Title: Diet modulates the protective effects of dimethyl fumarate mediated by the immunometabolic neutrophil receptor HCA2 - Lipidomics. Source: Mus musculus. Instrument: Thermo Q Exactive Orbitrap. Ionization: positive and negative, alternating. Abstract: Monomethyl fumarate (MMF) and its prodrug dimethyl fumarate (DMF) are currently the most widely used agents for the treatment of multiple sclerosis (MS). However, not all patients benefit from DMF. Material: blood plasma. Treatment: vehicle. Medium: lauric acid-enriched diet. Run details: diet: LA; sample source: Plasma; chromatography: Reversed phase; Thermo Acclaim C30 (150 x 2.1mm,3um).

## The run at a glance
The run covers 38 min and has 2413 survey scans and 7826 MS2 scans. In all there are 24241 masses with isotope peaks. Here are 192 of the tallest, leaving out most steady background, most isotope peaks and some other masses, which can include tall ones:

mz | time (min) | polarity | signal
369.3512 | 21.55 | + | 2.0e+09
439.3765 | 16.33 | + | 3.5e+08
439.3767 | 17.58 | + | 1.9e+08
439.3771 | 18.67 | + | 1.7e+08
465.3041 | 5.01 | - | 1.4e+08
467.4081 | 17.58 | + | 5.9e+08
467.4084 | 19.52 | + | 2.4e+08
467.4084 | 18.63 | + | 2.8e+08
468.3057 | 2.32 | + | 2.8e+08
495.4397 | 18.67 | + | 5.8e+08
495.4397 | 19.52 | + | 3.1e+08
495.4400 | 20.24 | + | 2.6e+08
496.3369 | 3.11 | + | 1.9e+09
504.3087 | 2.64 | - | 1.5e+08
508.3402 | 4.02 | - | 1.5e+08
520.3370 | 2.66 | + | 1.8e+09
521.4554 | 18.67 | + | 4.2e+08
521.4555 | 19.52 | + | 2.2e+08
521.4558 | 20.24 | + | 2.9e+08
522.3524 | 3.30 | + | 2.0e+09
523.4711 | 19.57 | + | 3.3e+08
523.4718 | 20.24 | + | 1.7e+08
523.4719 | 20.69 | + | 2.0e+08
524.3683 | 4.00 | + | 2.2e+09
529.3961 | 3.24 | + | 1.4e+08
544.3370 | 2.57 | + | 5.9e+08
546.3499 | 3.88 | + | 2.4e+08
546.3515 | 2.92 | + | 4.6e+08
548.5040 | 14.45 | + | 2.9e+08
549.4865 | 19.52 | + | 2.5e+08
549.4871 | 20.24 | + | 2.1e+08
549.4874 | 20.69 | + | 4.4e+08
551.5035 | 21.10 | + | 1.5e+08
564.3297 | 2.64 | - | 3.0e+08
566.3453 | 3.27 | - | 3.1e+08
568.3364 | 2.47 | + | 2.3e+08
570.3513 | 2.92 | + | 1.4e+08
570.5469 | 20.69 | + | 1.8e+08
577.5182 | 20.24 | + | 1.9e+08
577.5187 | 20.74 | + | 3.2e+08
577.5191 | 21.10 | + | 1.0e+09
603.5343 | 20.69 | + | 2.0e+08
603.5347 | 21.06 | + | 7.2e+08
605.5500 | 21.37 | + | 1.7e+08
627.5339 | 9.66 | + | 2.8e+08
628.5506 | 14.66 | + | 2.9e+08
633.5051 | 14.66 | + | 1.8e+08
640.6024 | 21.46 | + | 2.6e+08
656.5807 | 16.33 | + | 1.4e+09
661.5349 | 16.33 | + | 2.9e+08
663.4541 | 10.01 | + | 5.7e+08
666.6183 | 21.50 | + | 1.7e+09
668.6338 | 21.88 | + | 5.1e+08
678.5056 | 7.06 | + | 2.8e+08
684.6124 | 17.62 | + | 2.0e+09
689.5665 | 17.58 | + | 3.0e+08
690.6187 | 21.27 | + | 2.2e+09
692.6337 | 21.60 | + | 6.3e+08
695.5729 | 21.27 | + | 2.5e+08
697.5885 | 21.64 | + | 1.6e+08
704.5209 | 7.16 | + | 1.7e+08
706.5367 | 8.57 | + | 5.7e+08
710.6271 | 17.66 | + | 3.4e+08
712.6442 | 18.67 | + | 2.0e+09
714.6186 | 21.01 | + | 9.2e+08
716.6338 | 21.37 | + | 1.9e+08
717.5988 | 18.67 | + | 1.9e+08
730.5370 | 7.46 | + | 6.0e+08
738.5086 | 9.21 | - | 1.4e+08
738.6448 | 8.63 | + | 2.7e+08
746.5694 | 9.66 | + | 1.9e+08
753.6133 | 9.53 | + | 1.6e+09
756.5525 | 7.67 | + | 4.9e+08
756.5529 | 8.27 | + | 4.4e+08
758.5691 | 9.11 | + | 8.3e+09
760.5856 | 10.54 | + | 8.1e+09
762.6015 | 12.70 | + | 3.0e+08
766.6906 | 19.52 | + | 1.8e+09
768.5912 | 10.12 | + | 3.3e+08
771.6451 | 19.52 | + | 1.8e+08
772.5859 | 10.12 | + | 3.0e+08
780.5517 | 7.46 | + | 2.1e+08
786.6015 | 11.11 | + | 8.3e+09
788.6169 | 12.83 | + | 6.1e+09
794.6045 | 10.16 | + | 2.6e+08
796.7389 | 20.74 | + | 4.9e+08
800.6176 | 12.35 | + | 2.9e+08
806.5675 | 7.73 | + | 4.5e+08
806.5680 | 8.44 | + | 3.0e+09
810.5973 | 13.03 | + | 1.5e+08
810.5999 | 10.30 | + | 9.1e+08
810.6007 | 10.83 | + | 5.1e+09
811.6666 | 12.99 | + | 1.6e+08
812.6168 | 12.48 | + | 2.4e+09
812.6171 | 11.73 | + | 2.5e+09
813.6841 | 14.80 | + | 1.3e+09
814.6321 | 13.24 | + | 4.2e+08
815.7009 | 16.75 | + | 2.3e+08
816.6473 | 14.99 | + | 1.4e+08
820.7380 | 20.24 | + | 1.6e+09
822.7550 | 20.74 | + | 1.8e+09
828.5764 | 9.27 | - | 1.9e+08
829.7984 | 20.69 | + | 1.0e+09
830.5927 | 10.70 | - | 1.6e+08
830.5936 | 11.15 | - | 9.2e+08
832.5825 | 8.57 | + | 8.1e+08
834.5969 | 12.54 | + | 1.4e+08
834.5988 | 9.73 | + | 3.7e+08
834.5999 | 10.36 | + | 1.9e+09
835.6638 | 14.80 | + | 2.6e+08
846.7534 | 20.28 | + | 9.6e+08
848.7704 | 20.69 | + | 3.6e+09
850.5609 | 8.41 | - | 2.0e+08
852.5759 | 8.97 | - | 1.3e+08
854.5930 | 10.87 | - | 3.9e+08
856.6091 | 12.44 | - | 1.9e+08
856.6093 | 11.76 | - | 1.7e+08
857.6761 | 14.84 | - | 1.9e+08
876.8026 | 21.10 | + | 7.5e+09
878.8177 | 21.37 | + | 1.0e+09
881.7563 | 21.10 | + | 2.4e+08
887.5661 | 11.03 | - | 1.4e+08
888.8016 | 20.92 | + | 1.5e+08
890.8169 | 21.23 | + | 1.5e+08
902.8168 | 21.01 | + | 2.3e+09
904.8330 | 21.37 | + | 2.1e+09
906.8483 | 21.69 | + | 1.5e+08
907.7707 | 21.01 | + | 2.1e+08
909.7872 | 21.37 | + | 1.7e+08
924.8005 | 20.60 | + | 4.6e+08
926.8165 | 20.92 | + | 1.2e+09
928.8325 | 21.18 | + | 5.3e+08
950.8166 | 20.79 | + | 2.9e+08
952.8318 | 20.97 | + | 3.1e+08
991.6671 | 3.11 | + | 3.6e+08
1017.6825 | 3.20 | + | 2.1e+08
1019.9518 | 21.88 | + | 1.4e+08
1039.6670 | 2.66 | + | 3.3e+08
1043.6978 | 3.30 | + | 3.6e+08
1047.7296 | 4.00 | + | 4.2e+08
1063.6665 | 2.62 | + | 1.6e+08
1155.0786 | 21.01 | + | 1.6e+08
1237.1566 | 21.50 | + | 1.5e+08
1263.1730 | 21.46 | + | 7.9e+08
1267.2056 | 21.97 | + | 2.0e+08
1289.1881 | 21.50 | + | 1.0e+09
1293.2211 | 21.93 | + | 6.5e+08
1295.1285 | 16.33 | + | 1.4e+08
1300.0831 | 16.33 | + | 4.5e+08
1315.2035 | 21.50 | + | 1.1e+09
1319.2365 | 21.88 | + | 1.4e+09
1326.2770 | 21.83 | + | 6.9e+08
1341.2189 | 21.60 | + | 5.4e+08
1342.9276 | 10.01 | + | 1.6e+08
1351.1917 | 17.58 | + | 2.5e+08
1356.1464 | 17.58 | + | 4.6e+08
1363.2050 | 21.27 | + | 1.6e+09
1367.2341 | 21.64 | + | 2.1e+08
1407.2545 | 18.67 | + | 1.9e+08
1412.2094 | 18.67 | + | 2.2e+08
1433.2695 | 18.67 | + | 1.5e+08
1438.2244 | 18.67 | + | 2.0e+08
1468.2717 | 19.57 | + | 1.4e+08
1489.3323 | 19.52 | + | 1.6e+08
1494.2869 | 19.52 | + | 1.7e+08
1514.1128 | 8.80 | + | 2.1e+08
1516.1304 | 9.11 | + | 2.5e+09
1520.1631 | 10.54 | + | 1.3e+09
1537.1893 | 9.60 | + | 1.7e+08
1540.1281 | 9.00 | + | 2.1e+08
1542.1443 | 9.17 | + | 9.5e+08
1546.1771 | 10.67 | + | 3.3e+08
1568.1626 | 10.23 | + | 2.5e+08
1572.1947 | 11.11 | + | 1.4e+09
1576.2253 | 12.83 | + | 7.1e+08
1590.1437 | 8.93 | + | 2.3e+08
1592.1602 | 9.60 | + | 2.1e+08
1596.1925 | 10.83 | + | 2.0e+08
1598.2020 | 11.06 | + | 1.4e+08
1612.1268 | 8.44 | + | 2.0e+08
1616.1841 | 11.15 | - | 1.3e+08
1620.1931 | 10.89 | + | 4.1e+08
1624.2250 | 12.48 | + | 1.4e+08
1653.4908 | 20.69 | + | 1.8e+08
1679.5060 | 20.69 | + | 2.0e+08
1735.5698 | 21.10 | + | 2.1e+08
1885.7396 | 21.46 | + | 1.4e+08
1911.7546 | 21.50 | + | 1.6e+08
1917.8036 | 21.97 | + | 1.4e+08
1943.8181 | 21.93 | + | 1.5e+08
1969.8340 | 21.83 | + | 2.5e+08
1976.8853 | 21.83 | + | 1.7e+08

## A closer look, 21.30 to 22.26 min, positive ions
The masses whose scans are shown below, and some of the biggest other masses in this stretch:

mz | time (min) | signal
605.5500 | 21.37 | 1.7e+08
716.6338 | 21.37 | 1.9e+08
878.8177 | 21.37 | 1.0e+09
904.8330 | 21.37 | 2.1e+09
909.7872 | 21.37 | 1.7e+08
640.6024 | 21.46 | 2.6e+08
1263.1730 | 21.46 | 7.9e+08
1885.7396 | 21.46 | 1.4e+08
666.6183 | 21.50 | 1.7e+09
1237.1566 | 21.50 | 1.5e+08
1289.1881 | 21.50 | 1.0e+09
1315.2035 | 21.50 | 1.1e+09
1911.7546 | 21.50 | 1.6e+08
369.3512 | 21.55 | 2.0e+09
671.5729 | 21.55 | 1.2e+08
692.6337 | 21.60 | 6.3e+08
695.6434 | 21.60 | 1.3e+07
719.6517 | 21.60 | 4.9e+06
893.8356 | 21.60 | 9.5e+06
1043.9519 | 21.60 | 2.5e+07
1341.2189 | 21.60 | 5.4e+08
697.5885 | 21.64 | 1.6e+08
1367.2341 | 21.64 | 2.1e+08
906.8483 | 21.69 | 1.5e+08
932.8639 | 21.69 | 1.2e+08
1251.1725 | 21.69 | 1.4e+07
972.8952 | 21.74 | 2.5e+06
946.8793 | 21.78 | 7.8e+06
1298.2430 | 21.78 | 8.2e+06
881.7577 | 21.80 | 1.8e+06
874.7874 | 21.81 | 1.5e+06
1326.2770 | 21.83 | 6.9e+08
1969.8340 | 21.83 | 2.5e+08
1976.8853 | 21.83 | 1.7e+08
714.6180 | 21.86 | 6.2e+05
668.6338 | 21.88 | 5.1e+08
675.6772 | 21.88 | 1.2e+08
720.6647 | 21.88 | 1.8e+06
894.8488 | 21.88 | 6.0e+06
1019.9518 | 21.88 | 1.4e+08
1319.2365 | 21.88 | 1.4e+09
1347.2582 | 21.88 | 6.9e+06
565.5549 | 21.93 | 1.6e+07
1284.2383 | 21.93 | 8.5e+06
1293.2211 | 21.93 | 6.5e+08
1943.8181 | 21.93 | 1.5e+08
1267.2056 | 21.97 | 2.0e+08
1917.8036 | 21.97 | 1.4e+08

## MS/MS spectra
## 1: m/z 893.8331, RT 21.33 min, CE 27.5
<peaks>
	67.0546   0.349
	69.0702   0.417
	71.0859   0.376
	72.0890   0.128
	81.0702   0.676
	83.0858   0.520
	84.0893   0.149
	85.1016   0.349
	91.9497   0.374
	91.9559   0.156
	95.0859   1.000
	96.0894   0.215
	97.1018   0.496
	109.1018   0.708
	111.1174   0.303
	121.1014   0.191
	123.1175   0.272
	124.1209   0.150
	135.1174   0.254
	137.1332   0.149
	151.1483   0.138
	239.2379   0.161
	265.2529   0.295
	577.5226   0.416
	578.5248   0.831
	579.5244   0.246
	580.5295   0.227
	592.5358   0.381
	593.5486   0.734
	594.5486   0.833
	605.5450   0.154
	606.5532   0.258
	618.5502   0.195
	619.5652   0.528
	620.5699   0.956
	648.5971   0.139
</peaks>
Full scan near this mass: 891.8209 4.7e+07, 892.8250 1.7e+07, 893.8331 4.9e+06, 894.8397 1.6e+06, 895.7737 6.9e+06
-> Small ions: 137.1332 C10H17+, 135.1174 C10H15+, 123.1175 C9H15+, 121.1014 C9H13+, 111.1174 C8H15+, 109.1018 C8H13+, 97.1018 C7H13+, 95.0859 C7H11+, 85.1016 C6H13+, 83.0858 C6H11+, 81.0702 C6H9+, 71.0859 C5H11+, 69.0702 C5H9+, 67.0546 C5H7+. No formula scored well. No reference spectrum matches.

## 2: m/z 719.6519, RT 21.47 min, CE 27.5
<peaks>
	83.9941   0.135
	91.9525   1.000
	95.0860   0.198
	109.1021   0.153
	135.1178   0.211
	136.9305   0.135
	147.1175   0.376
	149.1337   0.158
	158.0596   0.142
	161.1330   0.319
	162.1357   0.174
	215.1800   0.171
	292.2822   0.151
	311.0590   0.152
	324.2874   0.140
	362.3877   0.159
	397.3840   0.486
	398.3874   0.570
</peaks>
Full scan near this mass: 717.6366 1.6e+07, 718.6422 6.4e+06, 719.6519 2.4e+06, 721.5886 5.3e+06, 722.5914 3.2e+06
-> Small ions: 161.1330 C12H17+, 149.1337 C11H17+, 147.1175 C11H15+, 135.1178 C10H15+, 109.1021 C8H13+, 95.0860 C7H11+. No formula scored well. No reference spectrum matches.

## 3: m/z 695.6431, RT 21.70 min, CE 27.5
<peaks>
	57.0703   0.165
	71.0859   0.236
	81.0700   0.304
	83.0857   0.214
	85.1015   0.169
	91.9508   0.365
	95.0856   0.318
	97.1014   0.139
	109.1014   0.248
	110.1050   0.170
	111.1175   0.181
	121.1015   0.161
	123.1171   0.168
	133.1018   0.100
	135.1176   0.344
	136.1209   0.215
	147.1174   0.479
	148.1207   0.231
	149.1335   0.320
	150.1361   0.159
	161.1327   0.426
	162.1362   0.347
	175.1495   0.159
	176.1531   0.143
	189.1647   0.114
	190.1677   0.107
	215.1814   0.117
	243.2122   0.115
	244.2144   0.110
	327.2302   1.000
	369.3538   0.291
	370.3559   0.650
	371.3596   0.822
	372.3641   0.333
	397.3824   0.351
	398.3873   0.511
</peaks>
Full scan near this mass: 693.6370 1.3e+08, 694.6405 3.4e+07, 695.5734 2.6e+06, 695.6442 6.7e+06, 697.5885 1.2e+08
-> Best ion formula, uncertain: C46H83N2O2+. This ion alone may not settle the call. (p = 0.71).
Peak assignments:
- 57.0703 = C4H9+
- 71.0859 = C5H11+
- 81.0700 = C6H9+
- 83.0857 = C6H11+
- 85.1015 = C6H13+
- 95.0856 = C7H11+
- 97.1014 = C7H13+
- 109.1014 = C8H13+
- 111.1175 = C8H15+
- 121.1015 = C9H13+
- 123.1171 = C9H15+
- 133.1018 = C10H13+
- 135.1176 = C10H15+
- 147.1174 = C11H15+
- 149.1335 = C11H17+
- 161.1327 = C12H17+
- 175.1495 = C13H19+
- 189.1647 = C14H21+
- 215.1814 = C16H23+
- 243.2122 = C18H27+
- 327.2302 = C22H31O2+
- 369.3538 = C27H45+

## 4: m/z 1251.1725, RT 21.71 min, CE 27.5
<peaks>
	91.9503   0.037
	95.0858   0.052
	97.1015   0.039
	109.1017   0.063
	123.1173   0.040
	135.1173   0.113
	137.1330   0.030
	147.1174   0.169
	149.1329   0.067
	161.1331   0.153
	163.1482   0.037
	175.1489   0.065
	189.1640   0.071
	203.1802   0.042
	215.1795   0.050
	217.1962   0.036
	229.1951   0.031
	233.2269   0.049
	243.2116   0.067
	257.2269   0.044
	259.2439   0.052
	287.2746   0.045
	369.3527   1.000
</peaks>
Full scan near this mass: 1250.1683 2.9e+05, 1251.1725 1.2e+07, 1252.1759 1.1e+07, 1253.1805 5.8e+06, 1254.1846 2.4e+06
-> Small ions: 161.1331 C12H17+, 149.1329 C11H17+, 147.1174 C11H15+, 135.1173 C10H15+, 109.1017 C8H13+, 95.0858 C7H11+. No formula scored well. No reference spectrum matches.

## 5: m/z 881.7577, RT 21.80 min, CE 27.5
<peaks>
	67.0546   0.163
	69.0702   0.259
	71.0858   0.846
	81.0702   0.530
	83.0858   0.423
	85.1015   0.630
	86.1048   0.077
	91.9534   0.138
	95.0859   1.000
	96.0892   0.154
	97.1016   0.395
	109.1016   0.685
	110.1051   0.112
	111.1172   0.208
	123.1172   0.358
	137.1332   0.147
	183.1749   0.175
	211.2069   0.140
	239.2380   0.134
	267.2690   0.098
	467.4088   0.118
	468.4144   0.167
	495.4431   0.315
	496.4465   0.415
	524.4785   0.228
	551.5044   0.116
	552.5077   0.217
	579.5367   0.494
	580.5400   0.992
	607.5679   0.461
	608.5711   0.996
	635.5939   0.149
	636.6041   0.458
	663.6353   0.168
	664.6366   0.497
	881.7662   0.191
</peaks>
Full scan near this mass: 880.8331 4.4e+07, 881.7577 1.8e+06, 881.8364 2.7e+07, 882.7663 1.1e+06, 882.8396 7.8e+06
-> Best ion formula, uncertain: C55H102NaO6+.
Peak assignments:
- 67.0546 = C5H7+
- 69.0702 = C5H9+
- 71.0858 = C5H11+
- 81.0702 = C6H9+
- 83.0858 = C6H11+
- 85.1015 = C6H13+
- 95.0859 = C7H11+
- 97.1016 = C7H13+
- 109.1016 = C8H13+
- 111.1172 = C8H15+
- 123.1172 = C9H15+
- 137.1332 = C10H17+
- 183.1749 = C12H23O+
- 211.2069 = C14H27O+
- 239.2380 = C16H31O+
- 267.2690 = C18H35O+
- 663.6353 = C43H83O4+
- 881.7662 = precursor

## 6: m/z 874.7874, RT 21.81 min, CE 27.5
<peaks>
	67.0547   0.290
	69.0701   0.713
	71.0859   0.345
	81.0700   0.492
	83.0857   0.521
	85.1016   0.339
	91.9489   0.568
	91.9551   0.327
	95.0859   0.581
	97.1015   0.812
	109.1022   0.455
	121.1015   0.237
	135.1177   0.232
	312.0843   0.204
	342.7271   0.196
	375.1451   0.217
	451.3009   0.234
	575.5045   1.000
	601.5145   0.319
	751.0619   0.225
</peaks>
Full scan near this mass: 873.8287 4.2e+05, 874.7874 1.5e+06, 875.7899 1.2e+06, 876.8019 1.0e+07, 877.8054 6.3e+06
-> Best ion formula, uncertain: C55H104NO6+.
Peak assignments:
- 67.0547 = C5H7+
- 69.0701 = C5H9+
- 71.0859 = C5H11+
- 81.0700 = C6H9+
- 83.0857 = C6H11+
- 85.1016 = C6H13+
- 95.0859 = C7H11+
- 97.1015 = C7H13+
- 109.1022 = C8H13+
- 121.1015 = C9H13+
- 135.1177 = C10H15+
- 575.5045 = C37H67O4+

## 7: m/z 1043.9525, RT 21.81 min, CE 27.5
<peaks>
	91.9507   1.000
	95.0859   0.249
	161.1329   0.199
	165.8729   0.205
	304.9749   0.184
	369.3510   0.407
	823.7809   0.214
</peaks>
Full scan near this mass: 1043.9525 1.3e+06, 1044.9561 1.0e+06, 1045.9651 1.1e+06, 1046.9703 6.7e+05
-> Small ions: 161.1329 C12H17+, 95.0859 C7H11+. No formula scored well. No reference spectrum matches.

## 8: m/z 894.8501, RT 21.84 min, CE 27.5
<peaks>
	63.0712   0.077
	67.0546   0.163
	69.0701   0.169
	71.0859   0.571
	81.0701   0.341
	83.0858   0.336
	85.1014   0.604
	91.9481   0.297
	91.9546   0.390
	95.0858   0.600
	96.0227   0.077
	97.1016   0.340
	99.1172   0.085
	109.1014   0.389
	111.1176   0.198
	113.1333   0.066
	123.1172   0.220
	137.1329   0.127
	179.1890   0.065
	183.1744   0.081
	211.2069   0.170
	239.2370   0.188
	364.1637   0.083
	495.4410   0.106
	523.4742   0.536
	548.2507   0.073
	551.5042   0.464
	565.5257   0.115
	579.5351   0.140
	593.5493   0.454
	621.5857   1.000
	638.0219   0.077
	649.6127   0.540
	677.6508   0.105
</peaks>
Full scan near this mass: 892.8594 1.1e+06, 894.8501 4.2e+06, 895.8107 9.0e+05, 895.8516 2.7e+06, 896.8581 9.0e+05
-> triacylglycerol; TG 53:0; C56H108O6; [M+NH4]+.
Peak assignments:
- 67.0546 = C5H7+
- 69.0701 = C5H9+
- 71.0859 = C5H11+
- 81.0701 = C6H9+
- 83.0858 = C6H11+
- 85.1014 = C6H13+
- 95.0858 = C7H11+
- 97.1016 = C7H13+
- 99.1172 = C7H15+
- 109.1014 = C8H13+
- 111.1176 = C8H15+
- 113.1333 = C8H17+
- 123.1172 = C9H15+
- 137.1329 = C10H17+
- 183.1744 = C12H23O+
- 211.2069 = C14H27O+
- 239.2370 = C16H31O+
- 495.4410 = C31H59O4+
- 523.4742 = C33H63O4+
- 551.5042 = C35H67O4+
- 565.5257 = C36H69O4+
- 579.5351 = C37H71O4+
- 593.5493 = C38H73O4+
- 621.5857 = C40H77O4+
- 649.6127 = C42H81O4+
- 677.6508 = C44H85O4+

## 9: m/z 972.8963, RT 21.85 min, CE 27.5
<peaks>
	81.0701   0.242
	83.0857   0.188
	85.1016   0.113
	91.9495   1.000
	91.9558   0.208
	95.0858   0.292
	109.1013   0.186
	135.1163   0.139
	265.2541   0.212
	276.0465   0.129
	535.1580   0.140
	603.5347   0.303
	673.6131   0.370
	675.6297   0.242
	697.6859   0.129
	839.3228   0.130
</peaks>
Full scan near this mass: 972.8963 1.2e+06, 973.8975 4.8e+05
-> triacylglycerol; TG 59:3; C62H114O6; [M+NH4]+.
Peak assignments:
- 81.0701 = C6H9+
- 83.0857 = C6H11+
- 85.1016 = C6H13+
- 95.0858 = C7H11+
- 109.1013 = C8H13+
- 135.1163 = C10H15+
- 265.2541 = C18H33O+
- 603.5347 = C39H71O4+
- 673.6131 = C44H81O4+
- 675.6297 = C44H83O4+
- 697.6859 = C48H89O2+

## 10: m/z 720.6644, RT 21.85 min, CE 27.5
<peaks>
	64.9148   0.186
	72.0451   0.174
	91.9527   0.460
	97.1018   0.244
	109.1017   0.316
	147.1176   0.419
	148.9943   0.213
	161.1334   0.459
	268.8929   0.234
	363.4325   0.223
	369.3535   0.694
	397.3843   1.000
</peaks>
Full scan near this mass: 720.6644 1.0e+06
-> The ion is C49H86NO2+. (p = 1.00). Class: Steroids and steroid derivatives.
Peak assignments:
- 97.1018 = C7H13+
- 109.1017 = C8H13+
- 147.1176 = C11H15+
- 161.1334 = C12H17+
- 369.3535 = C27H45+
- 397.3843 = C29H49+

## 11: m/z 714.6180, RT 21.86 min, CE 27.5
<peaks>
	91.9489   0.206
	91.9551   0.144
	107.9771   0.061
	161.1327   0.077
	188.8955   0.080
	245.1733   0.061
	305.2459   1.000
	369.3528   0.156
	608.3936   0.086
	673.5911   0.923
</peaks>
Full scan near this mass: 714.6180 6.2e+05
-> Best ion formula, uncertain: C47H81NNaO2+. This ion alone may not settle the call. (p = 0.78).
Peak assignments:
- 161.1327 = C12H17+

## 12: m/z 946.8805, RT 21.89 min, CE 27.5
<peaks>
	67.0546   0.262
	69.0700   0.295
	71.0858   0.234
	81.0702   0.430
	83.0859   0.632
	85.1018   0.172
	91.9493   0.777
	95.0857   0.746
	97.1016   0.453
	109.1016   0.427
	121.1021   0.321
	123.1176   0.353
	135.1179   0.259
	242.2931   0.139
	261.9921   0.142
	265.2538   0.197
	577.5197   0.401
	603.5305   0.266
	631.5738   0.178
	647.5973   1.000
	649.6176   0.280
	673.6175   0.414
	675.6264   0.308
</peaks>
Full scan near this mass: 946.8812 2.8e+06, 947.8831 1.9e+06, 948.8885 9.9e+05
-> Lipid: TG 57:2 (C60H112O6, [M+NH4]+).
Peak assignments:
- 67.0546 = C5H7+
- 69.0700 = C5H9+
- 71.0858 = C5H11+
- 81.0702 = C6H9+
- 83.0859 = C6H11+
- 85.1018 = C6H13+
- 95.0857 = C7H11+
- 97.1016 = C7H13+
- 109.1016 = C8H13+
- 121.1021 = C9H13+
- 123.1176 = C9H15+
- 135.1179 = C10H15+
- 265.2538 = C18H33O+
- 577.5197 = C37H69O4+
- 647.5973 = C42H79O4+
- 649.6176 = C42H81O4+
- 673.6175 = C44H81O4+
- 675.6264 = C44H83O4+

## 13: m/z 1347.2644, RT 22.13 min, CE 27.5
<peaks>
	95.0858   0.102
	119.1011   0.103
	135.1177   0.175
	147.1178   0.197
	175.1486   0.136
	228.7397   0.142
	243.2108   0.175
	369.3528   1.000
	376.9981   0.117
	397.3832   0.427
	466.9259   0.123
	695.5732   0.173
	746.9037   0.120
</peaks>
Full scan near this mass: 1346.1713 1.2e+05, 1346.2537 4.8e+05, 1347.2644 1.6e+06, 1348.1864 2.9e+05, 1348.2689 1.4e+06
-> Likely SE 28:1/18:1, CCCCCCC=CCCCCCCCCCC(=O)OC1CCC2(C)C(=CCC3C2CCC2(C)C(C(C)CCC(C)C(C)C)CCC32)C1 or a close isomer (C46H80O2, [2M+NH4]+). (p = 0.82). Class: Steroids and steroid derivatives. This ion alone may not settle the call.
Peak assignments:
- 95.0858 = C7H11+
- 135.1177 = C10H15+
- 147.1178 = C11H15+
- 175.1486 = C13H19+
- 243.2108 = C18H27+
- 369.3528 = C27H45+
- 397.3832 = C29H49+

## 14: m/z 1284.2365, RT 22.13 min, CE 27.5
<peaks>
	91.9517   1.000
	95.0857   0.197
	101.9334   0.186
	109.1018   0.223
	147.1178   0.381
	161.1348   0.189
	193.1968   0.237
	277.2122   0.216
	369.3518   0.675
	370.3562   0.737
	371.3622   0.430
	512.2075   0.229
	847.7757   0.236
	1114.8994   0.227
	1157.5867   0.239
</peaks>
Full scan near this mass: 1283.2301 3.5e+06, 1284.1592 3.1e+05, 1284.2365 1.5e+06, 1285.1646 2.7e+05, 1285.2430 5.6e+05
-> Small ions: 147.1178 C11H15+, 109.1018 C8H13+, 95.0857 C7H11+. No formula scored well. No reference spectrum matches.

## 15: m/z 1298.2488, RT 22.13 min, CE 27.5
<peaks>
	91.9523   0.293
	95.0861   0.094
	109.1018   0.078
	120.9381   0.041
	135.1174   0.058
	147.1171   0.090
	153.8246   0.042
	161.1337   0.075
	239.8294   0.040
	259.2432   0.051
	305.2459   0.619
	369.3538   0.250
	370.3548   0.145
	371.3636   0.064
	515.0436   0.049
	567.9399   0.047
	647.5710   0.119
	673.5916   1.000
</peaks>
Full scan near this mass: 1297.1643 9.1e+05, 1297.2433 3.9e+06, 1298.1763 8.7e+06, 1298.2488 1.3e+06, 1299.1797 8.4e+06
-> Small ions: 161.1337 C12H17+, 147.1171 C11H15+, 135.1174 C10H15+, 109.1018 C8H13+, 95.0861 C7H11+. No formula scored well. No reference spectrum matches. The spectrum may be mixed.

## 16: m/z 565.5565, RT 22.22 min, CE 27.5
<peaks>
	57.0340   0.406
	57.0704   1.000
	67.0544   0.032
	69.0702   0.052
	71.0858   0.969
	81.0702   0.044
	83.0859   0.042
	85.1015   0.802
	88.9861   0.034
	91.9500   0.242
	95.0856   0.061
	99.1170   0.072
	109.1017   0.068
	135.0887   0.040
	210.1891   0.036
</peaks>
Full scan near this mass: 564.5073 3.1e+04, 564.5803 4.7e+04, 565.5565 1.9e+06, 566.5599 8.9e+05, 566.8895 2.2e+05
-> Tentative formulas, best first: C37H73O3+, score 0.73. The first would be C37H72O3 as [M+H]+. Assuming C37H73O3+: fragments: 109.1017 C8H13+, 99.1170 C7H15+, 95.0856 C7H11+, 85.1015 C6H13+, 83.0859 C6H11+, 81.0702 C6H9+, 71.0858 C5H11+, 69.0702 C5H9+, 57.0704 C4H9+, 57.0340 C3H5O+. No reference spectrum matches.

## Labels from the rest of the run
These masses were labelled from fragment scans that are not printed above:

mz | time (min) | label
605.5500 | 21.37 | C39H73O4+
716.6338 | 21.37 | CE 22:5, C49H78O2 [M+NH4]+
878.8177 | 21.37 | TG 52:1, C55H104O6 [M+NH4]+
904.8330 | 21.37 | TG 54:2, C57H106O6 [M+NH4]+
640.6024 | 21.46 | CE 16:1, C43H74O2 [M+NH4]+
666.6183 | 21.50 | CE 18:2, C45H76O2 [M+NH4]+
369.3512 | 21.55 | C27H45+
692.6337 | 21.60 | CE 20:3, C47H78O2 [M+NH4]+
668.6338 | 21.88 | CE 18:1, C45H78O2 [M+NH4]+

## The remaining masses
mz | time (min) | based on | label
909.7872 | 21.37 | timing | probably [M+Na]+ of the molecule that gives 904.8330 (TG 54:2)
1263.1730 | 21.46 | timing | probably [2M+NH4]+ of the molecule that gives 640.6024 (CE 16:1)
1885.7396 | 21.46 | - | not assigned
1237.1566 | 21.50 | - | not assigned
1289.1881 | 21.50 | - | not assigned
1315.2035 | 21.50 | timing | probably [2M+NH4]+ of the molecule that gives 666.6183 (CE 18:2)
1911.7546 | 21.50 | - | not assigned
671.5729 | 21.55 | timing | probably [M+Na]+ of the molecule that gives 666.6183 (CE 18:2)
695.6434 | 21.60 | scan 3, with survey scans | probably an isotope peak of 692.6337, and not the ion that its scan alone suggests
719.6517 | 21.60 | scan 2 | not assigned
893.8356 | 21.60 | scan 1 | not assigned
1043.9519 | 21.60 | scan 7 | not assigned
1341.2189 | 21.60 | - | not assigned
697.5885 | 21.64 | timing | probably [M+Na]+ of the molecule that gives 692.6337 (CE 20:3)
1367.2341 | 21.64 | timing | probably [2M+NH4]+ of the molecule that gives 692.6337 (CE 20:3)
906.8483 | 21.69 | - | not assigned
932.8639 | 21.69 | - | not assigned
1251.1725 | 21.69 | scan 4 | not assigned
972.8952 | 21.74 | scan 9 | TG 59:3, C62H114O6 [M+NH4]+
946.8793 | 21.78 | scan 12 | TG 57:2, C60H112O6 [M+NH4]+
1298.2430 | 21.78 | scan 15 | not assigned
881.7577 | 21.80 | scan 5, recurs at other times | tentatively C55H102NaO6+ (perhaps background, or a peak's tail)
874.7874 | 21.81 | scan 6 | tentatively C55H104NO6+
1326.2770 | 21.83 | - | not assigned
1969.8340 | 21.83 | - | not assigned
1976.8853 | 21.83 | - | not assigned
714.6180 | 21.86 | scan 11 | tentatively C47H81NNaO2+
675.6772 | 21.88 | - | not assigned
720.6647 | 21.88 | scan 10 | C49H86NO2+
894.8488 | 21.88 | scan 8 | TG 53:0, C56H108O6 [M+NH4]+
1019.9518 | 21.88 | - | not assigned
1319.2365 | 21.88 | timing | probably [2M+NH4]+ of the molecule that gives 668.6338 (CE 18:1)
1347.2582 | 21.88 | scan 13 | likely SE 28:1/18:1 or an isomer, C46H80O2 [2M+NH4]+
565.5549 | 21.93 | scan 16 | not assigned
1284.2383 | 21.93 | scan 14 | not assigned
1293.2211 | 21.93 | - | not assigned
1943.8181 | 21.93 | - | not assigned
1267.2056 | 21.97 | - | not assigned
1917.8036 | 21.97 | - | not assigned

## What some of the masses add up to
- At 21.37 min, 2 masses probably come from one molecule, TG 54:2 (C57H106O6): 904.8330 [M+NH4]+ and 909.7872 [M+Na]+.
- At 21.46 min, 2 masses probably come from one molecule, CE 16:1 (C43H74O2): 640.6024 [M+NH4]+ and 1263.1730 [2M+NH4]+.
- At 21.50 min, 3 masses probably come from one molecule, CE 18:2 (C45H76O2): 666.6183 [M+NH4]+, 671.5729 [M+Na]+ and 1315.2035 [2M+NH4]+.
- At 21.60 min, 3 masses probably come from one molecule, CE 20:3 (C47H78O2): 692.6337 [M+NH4]+, 697.5885 [M+Na]+ and 1367.2341 [2M+NH4]+.
- At 21.88 min, 2 masses probably come from one molecule, CE 18:1 (C45H78O2): 668.6338 [M+NH4]+ and 1319.2365 [2M+NH4]+.